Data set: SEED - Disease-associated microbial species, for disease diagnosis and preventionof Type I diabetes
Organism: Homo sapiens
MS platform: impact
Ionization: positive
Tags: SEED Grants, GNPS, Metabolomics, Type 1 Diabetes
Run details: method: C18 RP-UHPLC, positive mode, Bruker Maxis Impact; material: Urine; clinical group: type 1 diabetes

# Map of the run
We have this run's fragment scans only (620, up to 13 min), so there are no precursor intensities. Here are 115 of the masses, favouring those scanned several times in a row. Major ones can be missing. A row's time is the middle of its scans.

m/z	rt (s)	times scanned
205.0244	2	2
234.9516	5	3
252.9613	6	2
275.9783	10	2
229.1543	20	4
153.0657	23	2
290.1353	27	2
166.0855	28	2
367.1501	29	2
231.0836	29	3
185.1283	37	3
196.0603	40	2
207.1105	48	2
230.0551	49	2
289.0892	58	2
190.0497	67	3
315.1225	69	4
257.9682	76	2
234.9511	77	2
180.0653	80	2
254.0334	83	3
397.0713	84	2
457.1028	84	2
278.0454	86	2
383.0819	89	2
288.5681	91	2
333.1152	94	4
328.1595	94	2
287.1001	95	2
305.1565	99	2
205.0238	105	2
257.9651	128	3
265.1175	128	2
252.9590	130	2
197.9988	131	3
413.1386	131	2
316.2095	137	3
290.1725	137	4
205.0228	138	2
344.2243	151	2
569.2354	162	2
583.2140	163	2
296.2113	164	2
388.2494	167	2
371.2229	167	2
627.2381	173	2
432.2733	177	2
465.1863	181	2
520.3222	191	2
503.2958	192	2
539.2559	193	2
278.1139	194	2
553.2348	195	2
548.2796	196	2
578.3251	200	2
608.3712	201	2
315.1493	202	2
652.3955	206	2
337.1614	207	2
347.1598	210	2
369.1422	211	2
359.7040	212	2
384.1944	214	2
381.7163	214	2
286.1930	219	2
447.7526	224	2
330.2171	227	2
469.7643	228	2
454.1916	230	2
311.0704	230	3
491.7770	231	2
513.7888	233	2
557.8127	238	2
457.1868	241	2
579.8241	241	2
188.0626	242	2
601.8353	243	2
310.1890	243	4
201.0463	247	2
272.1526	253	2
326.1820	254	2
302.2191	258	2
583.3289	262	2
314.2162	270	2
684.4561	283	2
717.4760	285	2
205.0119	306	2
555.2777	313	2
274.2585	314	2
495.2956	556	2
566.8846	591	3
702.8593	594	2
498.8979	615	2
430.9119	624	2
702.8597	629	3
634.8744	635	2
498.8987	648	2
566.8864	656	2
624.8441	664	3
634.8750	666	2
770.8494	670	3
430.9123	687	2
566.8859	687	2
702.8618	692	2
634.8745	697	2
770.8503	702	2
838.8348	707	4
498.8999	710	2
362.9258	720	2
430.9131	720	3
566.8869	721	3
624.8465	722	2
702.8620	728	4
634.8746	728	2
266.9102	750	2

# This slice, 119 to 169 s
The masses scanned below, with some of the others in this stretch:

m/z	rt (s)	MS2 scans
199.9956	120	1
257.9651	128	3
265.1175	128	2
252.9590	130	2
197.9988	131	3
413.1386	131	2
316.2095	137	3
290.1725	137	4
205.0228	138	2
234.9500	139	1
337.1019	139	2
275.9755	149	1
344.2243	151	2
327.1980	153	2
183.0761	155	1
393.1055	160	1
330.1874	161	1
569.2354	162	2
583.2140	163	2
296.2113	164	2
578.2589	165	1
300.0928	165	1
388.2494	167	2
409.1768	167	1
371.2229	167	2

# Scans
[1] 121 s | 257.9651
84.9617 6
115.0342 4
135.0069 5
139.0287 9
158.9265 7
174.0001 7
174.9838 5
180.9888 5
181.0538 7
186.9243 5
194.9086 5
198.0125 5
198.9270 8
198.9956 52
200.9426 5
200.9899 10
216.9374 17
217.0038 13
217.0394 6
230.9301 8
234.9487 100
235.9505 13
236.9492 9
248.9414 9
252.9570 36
Likely inorganic or metal-containing ion.

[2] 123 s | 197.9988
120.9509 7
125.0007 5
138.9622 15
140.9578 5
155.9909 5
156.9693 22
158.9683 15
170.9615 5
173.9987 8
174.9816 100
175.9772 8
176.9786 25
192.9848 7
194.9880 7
Likely inorganic or metal-containing ion.

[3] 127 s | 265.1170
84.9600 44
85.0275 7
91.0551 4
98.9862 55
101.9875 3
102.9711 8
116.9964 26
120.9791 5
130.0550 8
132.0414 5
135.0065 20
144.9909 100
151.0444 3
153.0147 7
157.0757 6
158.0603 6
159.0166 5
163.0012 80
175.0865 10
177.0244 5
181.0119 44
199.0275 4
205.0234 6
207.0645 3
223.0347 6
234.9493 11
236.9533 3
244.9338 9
Assigned product ions: 175.0865 C10H11N2O+, 85.0275 C4H5O2+. Ion formula probably C13H17N2O4+. Much of the strong signal is not assigned to this ion.

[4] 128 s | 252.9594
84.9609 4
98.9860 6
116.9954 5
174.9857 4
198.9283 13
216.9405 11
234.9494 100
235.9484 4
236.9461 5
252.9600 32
Likely inorganic or metal-containing ion.

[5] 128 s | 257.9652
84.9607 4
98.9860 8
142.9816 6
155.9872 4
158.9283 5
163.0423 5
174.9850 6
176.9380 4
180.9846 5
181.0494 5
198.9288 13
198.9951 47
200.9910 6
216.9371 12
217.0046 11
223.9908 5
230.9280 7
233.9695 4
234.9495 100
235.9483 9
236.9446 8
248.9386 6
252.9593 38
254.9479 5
Likely inorganic or metal-containing ion.

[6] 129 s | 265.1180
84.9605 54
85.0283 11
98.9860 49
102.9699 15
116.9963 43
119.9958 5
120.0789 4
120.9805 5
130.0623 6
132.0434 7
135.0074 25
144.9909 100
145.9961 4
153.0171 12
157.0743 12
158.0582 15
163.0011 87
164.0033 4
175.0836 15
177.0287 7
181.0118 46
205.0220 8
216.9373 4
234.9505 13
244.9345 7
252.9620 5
Ion formula probably C13H17N2O4+. Much of the strong signal is not assigned to this ion.

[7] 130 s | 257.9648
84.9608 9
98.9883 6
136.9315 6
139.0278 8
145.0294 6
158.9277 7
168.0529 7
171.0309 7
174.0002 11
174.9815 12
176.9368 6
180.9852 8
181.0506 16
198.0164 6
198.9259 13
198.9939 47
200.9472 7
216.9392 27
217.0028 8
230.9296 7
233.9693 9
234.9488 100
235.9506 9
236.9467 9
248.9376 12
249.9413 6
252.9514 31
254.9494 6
Likely inorganic or metal-containing ion.

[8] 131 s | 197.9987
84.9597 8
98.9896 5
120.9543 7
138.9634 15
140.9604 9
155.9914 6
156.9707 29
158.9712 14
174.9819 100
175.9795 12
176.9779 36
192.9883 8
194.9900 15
Likely inorganic or metal-containing ion.

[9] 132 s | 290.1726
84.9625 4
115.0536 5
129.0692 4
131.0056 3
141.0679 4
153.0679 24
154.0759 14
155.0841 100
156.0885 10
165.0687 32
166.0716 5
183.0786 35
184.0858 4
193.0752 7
Ion formula probably C17H24NO3+. Much of the strong signal is not assigned to this ion.

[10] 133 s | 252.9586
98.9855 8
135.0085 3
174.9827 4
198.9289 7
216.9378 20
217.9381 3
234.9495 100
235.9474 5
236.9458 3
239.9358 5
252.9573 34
Likely inorganic or metal-containing ion.

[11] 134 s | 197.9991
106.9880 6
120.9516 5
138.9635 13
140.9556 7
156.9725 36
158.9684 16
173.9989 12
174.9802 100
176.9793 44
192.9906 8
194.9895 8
Likely inorganic or metal-containing ion.

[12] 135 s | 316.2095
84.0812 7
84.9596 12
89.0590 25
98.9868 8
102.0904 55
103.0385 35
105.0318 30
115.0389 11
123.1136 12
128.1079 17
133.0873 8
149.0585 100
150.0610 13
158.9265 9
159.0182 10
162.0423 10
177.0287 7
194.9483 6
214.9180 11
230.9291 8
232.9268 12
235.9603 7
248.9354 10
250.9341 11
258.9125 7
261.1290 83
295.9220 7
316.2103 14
Ion formula probably C16H30NO5+. A better scan would help confirm this.

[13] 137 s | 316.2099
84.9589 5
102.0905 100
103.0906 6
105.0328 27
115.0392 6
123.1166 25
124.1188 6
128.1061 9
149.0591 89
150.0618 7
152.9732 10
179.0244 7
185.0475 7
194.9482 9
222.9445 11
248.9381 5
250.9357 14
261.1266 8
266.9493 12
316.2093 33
Tentatively the lipid CAR 9:1;O (C16H29NO5, [M+H]+). A better scan would help confirm this.

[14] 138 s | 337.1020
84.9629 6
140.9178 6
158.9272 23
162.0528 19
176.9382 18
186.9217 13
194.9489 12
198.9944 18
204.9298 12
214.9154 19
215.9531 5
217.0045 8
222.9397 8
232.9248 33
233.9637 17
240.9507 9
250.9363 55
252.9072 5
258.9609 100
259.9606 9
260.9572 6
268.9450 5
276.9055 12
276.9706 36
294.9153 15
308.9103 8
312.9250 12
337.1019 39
Ion formula probably C18H18NaO5+. Another ion of the same compound would help confirm this. Much of the strong signal is not assigned to this ion.

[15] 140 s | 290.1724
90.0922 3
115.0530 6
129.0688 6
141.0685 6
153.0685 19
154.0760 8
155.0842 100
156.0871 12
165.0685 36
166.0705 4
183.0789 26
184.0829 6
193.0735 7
Assigned product ions: 155.0842 C12H11+, 153.0685 C12H9+, 141.0685 C11H9+. Ion formula probably C17H24NO3+.

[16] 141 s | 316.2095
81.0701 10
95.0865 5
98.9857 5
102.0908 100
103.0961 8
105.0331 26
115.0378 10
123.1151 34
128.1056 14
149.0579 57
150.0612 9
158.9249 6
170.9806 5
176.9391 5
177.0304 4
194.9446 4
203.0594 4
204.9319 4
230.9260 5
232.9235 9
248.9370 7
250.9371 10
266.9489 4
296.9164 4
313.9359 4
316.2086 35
Tentatively the lipid CAR 9:1;O (C16H29NO5, [M+H]+). A better scan would help confirm this.

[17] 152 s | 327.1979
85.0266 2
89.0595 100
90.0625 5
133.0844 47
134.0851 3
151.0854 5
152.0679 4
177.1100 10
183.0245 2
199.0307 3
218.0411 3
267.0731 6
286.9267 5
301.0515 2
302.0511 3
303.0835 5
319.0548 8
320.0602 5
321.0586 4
C14H30O8, seen as [M+H]+; assigned to heptaethylene glycol, OCCOCCOCCOCCOCCOCCOCCO. A better scan would help confirm this.
Ranked candidates for C14H30O8 [M+H]+: heptaethylene glycol, OCCOCCOCCOCCOCCOCCOCCO (92%); other (8%)

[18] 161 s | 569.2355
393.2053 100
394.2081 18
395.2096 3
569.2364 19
Likely formula C22H42O15 ([M+Na]+, ion C22H42NaO15+).
Ranked candidates for C22H42O15 [M+Na]+: O=C(O)C1OC(OCCOCCOCCOCCOCCOCCOCCOCCO)C(O)C(O)C1O (in silico) (15%); other (85%)

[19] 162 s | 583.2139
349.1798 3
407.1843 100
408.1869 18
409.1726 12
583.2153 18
Tentative formulas, best first: C29H36NaO11+ 0.19. Losses from the precursor: C6H8O6 to 407.1843.

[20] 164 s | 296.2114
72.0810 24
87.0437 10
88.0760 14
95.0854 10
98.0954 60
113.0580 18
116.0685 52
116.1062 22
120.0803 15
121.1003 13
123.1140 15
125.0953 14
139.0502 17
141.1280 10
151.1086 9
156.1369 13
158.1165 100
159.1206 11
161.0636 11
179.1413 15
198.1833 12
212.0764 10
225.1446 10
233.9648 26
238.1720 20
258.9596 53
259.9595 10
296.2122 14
Low-mass fragments fit 98.0954 C6H12N+, 88.0760 C4H10NO+, 87.0437 C4H7O2+, 72.0810 C4H10N+.

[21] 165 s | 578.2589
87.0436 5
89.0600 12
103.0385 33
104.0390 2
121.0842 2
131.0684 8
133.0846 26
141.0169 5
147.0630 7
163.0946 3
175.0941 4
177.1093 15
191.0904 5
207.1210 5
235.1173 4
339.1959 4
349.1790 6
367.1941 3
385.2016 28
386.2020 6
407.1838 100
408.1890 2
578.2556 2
Low-mass fragments fit 103.0385 C4H7O3+, 89.0600 C4H9O2+.

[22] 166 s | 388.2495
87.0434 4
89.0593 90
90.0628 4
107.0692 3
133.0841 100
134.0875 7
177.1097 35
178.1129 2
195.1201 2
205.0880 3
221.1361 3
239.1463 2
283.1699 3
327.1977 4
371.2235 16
Losses from the precursor: NH3 to 371.2235. Low-mass fragments fit 89.0593 C4H9O2+. Often a marker: 89.0593 (polyethylene glycol unit); isomers are possible.

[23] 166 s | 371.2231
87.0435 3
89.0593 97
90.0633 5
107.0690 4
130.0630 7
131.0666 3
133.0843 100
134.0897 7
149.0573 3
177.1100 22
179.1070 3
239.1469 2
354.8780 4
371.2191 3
Fragments: 133.0843 C6H13O3+, 89.0593 C4H9O2+. C16H34O9, seen as [M+H]+; assigned to Octaethylene glycol, OCCOCCOCCOCCOCCOCCOCCOCCO. Likely class: Organooxygen compounds.
Ranked candidates for C16H34O9 [M+H]+: Octaethylene glycol, OCCOCCOCCOCCOCCOCCOCCOCCO (92%); other (8%)

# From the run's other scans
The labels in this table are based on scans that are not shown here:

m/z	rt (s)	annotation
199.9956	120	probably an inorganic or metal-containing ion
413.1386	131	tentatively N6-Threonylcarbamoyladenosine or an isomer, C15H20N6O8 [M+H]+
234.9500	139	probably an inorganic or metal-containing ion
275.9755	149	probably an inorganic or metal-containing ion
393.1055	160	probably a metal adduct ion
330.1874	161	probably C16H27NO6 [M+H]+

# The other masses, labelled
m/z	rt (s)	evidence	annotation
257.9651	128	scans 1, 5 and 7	probably an inorganic or metal-containing ion
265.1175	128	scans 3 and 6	tentatively C13H17N2O4+ (the spectrum may be mixed)
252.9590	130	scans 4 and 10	probably an inorganic or metal-containing ion
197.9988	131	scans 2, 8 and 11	probably an inorganic or metal-containing ion
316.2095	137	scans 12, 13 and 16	tentatively CAR 9:1;O, C16H29NO5 [M+H]+
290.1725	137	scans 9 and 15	tentatively C17H24NO3+ (the spectrum may be mixed)
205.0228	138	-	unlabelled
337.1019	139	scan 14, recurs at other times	tentatively C18H18NaO5+ (the spectrum may be mixed) (perhaps background, or a peak's tail)
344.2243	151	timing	probably [M+NH4]+ of the molecule that gives 327.1980 (likely heptaethylene glycol), usually a lab contaminant
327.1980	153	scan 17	likely heptaethylene glycol, C14H30O8 [M+H]+, usually a lab contaminant
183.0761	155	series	probably an ethoxylated polymer, one of a series 44.026 Da apart in neutral mass
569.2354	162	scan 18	probably C22H42O15 [M+Na]+
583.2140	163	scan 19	unlabelled
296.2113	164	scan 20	unlabelled
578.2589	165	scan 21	unlabelled
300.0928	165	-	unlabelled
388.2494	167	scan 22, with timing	probably [M+NH4]+ of the molecule that gives 371.2229 (Octaethylene glycol), usually a lab contaminant
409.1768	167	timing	probably [M+K]+ of the molecule that gives 371.2229 (Octaethylene glycol), usually a lab contaminant
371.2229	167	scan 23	Octaethylene glycol, C16H34O9 [M+H]+, usually a lab contaminant

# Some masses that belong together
- At 153 s, 2 masses probably come from one molecule, likely heptaethylene glycol (C14H30O8), usually a lab contaminant: 327.1980 [M+H]+ and 344.2243 [M+NH4]+.
- At 167 s, 3 masses probably come from one molecule, Octaethylene glycol (C16H34O9), usually a lab contaminant: 371.2229 [M+H]+, 388.2494 [M+NH4]+ and 409.1768 [M+K]+.